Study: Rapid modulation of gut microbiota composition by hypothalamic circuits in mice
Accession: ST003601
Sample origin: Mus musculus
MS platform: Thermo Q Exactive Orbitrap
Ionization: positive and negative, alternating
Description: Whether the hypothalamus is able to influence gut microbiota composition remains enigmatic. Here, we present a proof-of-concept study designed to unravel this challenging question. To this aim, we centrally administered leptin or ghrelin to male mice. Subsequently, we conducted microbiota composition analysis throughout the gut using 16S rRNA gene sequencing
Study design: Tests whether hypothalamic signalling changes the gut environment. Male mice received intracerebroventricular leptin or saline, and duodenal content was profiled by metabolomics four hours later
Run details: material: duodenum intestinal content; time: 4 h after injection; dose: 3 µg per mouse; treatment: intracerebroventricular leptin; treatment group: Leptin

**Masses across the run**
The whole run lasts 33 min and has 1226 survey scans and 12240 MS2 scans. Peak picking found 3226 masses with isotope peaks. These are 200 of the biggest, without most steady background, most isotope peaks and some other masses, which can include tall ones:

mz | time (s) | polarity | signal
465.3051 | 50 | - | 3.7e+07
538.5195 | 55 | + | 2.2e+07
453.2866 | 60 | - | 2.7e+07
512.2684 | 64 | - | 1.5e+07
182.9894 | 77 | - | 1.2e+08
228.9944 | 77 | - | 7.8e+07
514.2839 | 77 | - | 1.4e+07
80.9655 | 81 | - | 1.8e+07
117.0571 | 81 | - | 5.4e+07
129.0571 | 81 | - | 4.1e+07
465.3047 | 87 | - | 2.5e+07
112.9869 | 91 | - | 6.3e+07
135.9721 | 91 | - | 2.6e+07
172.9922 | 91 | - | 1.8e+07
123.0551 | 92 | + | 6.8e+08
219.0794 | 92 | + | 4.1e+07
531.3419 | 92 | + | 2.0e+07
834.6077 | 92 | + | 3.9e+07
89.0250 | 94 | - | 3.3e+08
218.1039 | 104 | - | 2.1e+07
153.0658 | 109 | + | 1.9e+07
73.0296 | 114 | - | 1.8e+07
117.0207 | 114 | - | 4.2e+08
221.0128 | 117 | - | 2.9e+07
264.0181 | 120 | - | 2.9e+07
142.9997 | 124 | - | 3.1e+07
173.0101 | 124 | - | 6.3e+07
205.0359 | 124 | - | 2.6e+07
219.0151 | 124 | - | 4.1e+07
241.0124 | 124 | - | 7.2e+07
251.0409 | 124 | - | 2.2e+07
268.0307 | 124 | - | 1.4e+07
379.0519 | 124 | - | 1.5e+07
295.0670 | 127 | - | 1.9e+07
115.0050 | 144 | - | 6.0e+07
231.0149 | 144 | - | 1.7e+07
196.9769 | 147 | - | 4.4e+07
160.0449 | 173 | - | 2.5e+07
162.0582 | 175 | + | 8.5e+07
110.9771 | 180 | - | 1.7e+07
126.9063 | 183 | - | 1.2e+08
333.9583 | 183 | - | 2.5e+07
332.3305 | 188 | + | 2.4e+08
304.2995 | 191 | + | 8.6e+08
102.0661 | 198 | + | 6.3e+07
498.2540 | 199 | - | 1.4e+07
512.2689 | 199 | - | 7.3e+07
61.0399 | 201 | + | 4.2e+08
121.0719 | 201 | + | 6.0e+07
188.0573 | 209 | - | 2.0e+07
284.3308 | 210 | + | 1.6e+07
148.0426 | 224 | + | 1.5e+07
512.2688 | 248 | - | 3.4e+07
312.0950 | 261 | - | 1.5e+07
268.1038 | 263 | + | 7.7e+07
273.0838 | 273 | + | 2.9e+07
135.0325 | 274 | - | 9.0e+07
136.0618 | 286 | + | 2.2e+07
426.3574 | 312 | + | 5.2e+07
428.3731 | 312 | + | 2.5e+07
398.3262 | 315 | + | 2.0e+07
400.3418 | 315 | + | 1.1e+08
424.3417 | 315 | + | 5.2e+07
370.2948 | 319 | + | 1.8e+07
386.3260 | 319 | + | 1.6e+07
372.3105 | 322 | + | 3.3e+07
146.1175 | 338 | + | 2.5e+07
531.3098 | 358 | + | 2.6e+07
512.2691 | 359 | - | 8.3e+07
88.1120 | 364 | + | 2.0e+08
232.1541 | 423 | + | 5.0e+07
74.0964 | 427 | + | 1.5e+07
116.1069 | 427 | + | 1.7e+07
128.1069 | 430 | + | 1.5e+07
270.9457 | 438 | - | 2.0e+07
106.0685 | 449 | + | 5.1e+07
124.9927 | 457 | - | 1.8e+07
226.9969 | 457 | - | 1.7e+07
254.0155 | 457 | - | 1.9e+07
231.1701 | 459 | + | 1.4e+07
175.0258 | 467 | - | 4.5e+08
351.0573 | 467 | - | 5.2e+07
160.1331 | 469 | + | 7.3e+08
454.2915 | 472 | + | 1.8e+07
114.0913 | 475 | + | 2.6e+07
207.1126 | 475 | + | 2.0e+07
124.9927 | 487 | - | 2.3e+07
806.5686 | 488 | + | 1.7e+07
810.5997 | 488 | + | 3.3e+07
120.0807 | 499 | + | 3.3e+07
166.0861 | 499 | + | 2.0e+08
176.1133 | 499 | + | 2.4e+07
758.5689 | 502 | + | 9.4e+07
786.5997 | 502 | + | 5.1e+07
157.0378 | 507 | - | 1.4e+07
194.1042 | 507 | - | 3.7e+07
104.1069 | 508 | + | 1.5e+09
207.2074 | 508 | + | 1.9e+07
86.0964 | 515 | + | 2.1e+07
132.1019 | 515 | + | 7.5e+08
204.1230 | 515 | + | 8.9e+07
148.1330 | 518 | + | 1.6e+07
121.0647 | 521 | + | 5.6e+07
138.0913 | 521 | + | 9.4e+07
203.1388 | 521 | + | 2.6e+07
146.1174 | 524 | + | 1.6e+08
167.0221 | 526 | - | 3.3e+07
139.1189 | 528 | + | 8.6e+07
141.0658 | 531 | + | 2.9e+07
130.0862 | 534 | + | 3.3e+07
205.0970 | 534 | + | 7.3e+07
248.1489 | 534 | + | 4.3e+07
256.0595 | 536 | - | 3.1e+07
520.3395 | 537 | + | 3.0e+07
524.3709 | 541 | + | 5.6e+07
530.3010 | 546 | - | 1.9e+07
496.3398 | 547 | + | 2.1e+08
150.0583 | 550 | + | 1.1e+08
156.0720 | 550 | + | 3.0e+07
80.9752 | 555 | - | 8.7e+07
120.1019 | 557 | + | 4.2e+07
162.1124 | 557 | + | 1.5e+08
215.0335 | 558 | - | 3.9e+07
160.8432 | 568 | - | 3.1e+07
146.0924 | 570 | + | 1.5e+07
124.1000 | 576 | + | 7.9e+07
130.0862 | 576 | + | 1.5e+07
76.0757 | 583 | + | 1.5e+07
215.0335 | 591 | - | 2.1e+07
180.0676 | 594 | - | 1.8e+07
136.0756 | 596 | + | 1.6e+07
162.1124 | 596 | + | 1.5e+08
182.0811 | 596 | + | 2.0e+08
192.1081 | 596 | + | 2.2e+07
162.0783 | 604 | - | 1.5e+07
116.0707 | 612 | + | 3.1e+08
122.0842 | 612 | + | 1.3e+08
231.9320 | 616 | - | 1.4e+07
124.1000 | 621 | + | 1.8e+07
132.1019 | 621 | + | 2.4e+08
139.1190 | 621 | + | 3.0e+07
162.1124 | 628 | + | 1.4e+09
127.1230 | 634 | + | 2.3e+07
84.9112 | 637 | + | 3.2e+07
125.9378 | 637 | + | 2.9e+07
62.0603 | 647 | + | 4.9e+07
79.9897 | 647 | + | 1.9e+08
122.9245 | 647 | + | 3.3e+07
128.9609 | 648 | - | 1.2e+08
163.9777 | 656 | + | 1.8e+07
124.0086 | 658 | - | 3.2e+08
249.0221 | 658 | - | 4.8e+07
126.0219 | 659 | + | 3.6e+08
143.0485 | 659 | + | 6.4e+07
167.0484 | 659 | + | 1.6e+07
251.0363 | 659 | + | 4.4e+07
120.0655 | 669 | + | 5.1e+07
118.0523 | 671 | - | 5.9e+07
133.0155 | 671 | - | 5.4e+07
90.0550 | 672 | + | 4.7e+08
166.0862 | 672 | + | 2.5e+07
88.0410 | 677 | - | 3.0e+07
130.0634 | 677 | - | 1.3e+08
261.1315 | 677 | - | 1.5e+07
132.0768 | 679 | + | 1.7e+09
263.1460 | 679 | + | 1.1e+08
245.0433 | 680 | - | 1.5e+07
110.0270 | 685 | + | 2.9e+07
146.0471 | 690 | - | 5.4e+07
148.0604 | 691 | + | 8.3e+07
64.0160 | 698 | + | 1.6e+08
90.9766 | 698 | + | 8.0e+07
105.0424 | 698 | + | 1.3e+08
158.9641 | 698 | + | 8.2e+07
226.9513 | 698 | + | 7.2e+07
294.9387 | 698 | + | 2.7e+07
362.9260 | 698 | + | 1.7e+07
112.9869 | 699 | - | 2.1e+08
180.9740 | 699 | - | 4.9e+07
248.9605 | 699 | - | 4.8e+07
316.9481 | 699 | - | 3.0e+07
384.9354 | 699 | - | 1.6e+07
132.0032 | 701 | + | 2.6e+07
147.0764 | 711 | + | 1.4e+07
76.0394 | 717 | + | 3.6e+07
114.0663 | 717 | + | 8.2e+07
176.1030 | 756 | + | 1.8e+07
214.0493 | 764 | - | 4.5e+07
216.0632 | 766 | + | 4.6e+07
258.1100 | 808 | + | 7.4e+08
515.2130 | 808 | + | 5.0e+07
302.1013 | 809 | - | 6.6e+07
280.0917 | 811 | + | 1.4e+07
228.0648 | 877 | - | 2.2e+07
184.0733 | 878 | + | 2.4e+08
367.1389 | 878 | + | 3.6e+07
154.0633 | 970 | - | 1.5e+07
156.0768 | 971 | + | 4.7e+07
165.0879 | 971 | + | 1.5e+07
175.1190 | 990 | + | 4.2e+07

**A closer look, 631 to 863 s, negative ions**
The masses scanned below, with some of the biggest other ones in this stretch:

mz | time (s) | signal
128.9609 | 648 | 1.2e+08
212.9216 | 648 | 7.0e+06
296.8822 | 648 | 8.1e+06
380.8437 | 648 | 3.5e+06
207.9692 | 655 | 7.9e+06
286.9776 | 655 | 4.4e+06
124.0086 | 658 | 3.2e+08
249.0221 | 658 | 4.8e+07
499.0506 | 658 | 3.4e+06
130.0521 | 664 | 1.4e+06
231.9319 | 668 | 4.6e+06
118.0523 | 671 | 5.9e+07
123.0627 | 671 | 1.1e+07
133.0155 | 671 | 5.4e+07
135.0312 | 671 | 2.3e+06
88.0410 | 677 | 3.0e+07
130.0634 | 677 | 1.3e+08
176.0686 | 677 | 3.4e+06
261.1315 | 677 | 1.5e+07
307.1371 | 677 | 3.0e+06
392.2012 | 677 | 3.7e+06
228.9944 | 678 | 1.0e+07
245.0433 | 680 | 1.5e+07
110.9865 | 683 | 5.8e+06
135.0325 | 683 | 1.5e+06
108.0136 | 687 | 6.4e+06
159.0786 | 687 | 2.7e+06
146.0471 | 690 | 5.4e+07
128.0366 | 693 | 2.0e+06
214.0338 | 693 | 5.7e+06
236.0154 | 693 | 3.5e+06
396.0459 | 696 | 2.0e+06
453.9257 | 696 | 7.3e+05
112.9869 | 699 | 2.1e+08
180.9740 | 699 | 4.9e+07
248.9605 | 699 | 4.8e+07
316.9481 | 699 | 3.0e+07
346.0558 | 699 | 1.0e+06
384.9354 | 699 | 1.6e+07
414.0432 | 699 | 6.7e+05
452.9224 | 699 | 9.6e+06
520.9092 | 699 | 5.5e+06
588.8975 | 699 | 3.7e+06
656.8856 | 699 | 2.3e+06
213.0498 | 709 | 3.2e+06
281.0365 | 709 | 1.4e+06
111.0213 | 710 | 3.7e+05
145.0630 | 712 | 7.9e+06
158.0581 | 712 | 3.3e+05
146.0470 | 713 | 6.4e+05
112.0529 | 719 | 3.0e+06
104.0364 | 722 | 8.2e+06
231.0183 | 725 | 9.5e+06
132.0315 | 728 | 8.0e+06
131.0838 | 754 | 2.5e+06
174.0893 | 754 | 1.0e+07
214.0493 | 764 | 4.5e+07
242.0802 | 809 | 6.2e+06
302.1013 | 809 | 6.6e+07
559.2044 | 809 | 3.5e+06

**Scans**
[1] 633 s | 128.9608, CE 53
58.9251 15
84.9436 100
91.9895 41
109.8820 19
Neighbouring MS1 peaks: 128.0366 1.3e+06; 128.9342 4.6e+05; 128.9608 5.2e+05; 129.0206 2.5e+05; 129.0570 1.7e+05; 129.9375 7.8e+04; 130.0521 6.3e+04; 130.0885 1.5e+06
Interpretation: Likely inorganic or metal-containing ion. (p = 0.80) The spectrum may be mixed.

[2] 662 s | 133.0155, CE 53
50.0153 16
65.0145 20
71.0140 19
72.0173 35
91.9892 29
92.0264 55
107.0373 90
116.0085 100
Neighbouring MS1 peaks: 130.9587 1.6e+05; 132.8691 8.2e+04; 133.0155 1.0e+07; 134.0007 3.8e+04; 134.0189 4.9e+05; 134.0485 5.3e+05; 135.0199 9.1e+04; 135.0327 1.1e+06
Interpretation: Ion formula probably C5HN4O-. A better scan would help confirm this. Much of the strong signal is not assigned to this ion.

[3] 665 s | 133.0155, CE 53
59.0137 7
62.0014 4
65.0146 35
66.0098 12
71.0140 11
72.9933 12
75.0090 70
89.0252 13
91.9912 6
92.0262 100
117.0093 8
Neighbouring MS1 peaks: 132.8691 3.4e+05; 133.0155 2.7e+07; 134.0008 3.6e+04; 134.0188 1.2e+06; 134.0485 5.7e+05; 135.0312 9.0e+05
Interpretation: The ion is C4H5O5-. Much of the strong signal is not assigned to this ion.

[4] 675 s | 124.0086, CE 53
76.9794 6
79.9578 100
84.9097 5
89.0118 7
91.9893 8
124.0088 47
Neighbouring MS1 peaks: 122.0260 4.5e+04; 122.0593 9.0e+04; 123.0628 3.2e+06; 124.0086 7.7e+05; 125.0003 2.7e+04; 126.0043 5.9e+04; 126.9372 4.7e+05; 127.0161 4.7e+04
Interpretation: Likely inorganic or metal-containing ion. (p = 0.65)

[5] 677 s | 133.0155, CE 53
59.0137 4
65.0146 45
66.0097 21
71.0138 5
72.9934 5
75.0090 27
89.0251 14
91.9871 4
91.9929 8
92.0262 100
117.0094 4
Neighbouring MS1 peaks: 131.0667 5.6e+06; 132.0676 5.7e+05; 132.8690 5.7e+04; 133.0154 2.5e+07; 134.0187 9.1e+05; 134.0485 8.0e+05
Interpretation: Ion formula probably C5HN4O-. Much of the strong signal is not assigned to this ion.

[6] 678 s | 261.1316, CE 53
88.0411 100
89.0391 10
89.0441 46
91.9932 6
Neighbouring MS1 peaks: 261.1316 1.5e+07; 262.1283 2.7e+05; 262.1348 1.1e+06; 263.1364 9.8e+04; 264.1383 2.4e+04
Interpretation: Ion formula probably C8H17N6O4-. A better scan would help confirm this. (p = 0.80).
Peak assignments:
88.0411: C3H6NO2- (loss of C5H11N5O2)

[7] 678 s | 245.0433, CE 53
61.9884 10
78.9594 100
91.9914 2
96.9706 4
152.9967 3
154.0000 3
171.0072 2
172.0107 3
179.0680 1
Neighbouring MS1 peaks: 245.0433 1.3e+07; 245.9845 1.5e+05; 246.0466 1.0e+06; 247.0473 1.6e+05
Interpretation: [M-H]- of C6H15O8P; best candidate, uncertain: glycero-3-phospho-(1'-glycerol), O=P(O)(OCC(O)CO)OCC(O)CO. (p = 0.57).
Candidates for C6H15O8P [M-H]-, with the chance of each:
glycero-3-phospho-(1'-glycerol), O=P(O)(OCC(O)CO)OCC(O)CO 57%
bis(1,3-dihydroxypropan-2-yl) hydrogen phosphate, O=P(O)(OC(CO)CO)OC(CO)CO 8%
not listed 35%
Peak assignments:
78.9594: O3P- (loss of C6H14O5)

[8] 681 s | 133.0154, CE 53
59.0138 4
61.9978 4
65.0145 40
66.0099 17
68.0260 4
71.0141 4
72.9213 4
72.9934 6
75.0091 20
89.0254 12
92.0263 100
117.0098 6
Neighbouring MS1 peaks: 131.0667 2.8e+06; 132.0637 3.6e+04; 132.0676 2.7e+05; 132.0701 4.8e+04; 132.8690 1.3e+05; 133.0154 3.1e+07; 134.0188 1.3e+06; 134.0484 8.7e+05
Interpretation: Ion formula probably C5HN4O-. A better scan would help confirm this. Much of the strong signal is not assigned to this ion.

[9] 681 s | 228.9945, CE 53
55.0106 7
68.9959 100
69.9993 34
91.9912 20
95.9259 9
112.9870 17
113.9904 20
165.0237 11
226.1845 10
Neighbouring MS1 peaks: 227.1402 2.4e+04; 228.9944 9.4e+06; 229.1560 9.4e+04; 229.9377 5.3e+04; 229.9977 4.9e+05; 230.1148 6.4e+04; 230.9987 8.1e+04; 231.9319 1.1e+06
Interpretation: The ion is C4H3F6O4-. (p = 0.97). Class: Organooxygen compounds. A better scan would help confirm this.
Peak assignments:
68.9959: CF3- (loss of C3H3F3O4)

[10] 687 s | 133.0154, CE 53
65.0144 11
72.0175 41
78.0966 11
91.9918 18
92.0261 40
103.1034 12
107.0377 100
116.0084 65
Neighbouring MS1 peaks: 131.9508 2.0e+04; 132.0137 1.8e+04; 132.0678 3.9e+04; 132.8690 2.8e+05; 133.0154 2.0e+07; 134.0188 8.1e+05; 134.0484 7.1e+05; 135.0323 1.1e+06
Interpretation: Ion formula probably C5HN4O-. A better scan would help confirm this. Much of the strong signal is not assigned to this ion.

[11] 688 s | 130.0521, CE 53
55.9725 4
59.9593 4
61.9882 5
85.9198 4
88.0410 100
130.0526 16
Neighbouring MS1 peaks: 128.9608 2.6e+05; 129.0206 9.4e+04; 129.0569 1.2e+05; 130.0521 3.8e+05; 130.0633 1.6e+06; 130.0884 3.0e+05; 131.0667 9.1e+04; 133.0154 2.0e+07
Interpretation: Mass differences fit C2H2O to 88.0410. Small ions: 88.0410 C3H6NO2-. The spectrum may be mixed.

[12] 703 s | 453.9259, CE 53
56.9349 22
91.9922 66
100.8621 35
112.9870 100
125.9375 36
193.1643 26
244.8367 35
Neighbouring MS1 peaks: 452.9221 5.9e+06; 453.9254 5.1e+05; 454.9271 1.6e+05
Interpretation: Likely inorganic or metal-containing ion. (p = 0.65)

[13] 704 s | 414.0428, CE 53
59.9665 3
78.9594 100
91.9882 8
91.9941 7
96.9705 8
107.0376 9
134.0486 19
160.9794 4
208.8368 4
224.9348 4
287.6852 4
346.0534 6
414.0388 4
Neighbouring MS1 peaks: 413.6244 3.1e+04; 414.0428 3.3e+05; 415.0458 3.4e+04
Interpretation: [M-H+HCOONa]- of C10H14N5O7P, probably adenosine 5'-monophosphate, Nc1ncnc2c1ncn2C1OC(COP(=O)(O)O)C(O)C1O. This ion alone may not settle the call. (p = 0.74).
Peak assignments:
414.0388: C11H14N5NaO9P- (precursor)
96.9705: H2O4P- dihydrogen phosphate
78.9594: O3P- metaphosphate

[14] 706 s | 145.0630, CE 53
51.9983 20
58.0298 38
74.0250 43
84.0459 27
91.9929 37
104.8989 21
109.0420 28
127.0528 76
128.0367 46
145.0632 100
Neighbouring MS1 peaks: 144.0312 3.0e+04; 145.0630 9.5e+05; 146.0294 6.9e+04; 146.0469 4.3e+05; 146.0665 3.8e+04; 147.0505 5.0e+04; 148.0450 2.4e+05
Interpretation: Likely formula C5H10N2O3 ([M-H]-, ion C5H9N2O3-).

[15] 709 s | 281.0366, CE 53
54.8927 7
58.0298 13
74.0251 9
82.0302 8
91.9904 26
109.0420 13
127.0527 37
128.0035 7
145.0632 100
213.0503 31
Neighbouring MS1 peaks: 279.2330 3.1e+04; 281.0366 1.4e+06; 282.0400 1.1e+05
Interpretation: Small ions: 82.0302 C4H4NO-, 74.0251 C2H4NO2-, 58.0298 C2H4NO-.

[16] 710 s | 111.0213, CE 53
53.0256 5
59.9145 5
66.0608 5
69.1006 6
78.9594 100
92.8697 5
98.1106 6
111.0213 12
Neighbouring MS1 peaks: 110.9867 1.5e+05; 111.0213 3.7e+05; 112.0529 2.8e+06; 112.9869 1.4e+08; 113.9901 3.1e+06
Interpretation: Likely inorganic or metal-containing ion. (p = 0.65)

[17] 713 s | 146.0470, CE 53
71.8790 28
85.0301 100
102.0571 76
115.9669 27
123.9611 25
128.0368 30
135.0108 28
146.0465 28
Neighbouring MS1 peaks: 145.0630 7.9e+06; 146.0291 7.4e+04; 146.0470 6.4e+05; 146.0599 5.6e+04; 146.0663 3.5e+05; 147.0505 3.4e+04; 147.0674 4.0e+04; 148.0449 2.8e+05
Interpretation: Mass differences fit H2O to 128.0368, CO2 to 102.0571. Small ions: 85.0301 C4H5O2-.

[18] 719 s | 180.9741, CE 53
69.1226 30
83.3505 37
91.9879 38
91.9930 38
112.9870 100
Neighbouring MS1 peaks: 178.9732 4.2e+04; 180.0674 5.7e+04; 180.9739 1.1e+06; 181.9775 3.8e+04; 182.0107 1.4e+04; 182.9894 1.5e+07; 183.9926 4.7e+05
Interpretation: Likely inorganic or metal-containing ion. (p = 0.80)

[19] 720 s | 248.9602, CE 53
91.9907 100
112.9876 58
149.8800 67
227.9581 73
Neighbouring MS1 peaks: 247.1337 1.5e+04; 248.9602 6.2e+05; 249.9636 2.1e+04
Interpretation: Likely inorganic or metal-containing ion. (p = 0.65)

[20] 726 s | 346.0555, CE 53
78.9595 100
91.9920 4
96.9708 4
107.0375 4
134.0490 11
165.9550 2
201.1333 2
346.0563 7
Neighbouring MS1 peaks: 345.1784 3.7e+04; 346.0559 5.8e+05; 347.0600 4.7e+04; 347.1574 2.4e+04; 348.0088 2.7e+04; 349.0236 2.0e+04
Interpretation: This mass peaks at the same time as that of scan 13, and together they fit one molecule, C10H14N5O7P, as [M-H+HCOONa]- there and [M-H]- here. [M-H]- of C10H14N5O7P, probably adenosine 5'-monophosphate, Nc1ncnc2c1ncn2C1OC(COP(=O)(O)O)C(O)C1O. (p = 0.84). Class: Purine nucleotides.
Candidates for C10H14N5O7P [M-H]-, with the chance of each:
adenosine 5'-monophosphate, Nc1ncnc2c1ncn2C1OC(COP(=O)(O)O)C(O)C1O 84%
not listed 16%
Peak assignments:
346.0563: C10H13N5O7P- (precursor)
78.9595: O3P- metaphosphate

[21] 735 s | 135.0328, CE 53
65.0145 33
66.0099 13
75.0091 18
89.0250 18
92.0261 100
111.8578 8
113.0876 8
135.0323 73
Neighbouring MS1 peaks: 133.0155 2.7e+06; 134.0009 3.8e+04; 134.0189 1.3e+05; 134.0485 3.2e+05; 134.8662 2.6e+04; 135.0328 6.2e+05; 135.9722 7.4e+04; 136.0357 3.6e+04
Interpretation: Mass differences fit HNCO to 92.0261.

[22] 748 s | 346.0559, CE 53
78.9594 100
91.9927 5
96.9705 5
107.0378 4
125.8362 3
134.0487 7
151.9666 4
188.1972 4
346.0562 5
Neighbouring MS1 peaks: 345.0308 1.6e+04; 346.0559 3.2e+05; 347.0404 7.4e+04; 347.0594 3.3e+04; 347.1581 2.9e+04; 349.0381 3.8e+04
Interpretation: This mass peaks at the same time as that of scan 13, and together they fit one molecule, C10H14N5O7P, as [M-H+HCOONa]- there and [M-H]- here. That would make the ion C10H13N5O7P-.
Peak assignments:
346.0562: C10H13N5O7P- (precursor)
96.9705: H2O4P-
78.9594: O3P-

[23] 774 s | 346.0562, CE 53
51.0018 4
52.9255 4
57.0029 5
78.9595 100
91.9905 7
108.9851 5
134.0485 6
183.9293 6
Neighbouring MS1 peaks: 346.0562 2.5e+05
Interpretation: This mass peaks at the same time as that of scan 13, and together they fit one molecule, C10H14N5O7P, as [M-H+HCOONa]- there and [M-H]- here. [M-H]- of C10H14N5O7P, probably adenosine 5'-monophosphate, Nc1ncnc2c1ncn2C1OC(COP(=O)(O)O)C(O)C1O. (p = 0.81). Class: Purine nucleotides.
Candidates for C10H14N5O7P [M-H]-, with the chance of each:
adenosine 5'-monophosphate, Nc1ncnc2c1ncn2C1OC(COP(=O)(O)O)C(O)C1O 81%
not listed 19%
Peak assignments:
78.9595: O3P- metaphosphate

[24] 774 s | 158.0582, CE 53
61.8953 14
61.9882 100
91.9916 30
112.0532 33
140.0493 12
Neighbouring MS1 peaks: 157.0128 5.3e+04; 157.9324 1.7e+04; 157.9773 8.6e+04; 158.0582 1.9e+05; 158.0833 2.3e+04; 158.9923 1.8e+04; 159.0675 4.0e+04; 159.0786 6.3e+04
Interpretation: Ion formula probably C3H13NO4P-.

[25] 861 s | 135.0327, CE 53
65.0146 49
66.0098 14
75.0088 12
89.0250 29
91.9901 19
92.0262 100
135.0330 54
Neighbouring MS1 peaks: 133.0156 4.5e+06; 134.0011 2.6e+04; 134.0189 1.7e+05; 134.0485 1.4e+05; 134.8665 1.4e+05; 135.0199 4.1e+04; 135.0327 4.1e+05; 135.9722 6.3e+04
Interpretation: Mass differences fit HNCO to 92.0262.

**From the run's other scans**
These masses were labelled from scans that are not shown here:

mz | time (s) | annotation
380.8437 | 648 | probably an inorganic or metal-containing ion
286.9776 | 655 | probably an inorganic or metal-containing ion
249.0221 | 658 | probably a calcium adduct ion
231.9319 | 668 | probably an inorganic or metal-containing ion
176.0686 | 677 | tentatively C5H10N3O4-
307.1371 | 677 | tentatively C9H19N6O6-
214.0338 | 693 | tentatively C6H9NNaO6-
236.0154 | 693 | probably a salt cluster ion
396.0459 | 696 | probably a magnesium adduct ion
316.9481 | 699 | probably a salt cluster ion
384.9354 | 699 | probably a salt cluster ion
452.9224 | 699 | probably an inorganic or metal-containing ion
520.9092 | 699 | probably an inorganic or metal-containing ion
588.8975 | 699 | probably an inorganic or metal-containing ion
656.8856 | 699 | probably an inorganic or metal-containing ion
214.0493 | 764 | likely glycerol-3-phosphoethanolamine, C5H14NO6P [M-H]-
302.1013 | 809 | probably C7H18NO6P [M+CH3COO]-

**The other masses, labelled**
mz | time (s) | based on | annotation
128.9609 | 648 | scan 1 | probably an inorganic or metal-containing ion
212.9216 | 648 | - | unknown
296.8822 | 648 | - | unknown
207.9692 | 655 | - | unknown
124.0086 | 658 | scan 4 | probably an inorganic or metal-containing ion
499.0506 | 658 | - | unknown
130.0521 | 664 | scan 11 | unknown
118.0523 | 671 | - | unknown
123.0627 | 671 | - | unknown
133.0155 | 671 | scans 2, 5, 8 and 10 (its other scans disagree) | tentatively C5HN4O- (the spectrum may be mixed)
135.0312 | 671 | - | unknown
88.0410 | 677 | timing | probably an in-source fragment of the molecule that gives 261.1315 (tentatively C8H17N6O4-)
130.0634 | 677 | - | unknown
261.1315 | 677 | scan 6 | tentatively C8H17N6O4-
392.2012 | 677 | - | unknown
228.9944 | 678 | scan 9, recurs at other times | probably C4H3F6O4- (perhaps background, or a peak's tail)
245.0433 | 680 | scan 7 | tentatively glycero-3-phospho-(1'-glycerol), C6H15O8P [M-H]-
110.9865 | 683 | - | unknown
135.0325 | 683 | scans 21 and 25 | unknown
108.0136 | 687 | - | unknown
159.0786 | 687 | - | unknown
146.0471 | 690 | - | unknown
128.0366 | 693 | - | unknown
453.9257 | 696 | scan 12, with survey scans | probably an isotope peak of 452.9224
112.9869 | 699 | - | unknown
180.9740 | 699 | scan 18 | probably an inorganic or metal-containing ion
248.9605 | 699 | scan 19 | probably an inorganic or metal-containing ion
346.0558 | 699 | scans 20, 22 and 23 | likely adenosine 5'-monophosphate, C10H14N5O7P [M-H]-
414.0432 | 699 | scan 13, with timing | probably [M-H+HCOONa]- of the molecule that gives 346.0558 (likely adenosine 5'-monophosphate)
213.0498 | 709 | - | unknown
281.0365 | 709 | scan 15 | unknown
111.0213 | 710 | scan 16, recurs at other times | probably an inorganic or metal-containing ion (perhaps background, or a peak's tail)
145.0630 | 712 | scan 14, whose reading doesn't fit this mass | unknown
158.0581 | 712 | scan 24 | tentatively C3H13NO4P-
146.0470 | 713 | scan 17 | unknown
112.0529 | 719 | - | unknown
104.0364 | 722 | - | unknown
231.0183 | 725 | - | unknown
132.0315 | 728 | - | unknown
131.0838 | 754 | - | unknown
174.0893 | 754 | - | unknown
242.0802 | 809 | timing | probably [M-H]- of the molecule that gives 302.1013 (C7H18NO6P)
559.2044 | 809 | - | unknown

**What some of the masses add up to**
- At 699 s, 2 masses probably come from one molecule, likely adenosine 5'-monophosphate (C10H14N5O7P): 346.0558 [M-H]- and 414.0432 [M-H+HCOONa]-.
- At 809 s, 2 masses probably come from one molecule, C7H18NO6P: 302.1013 [M+CH3COO]- and 242.0802 [M-H]-.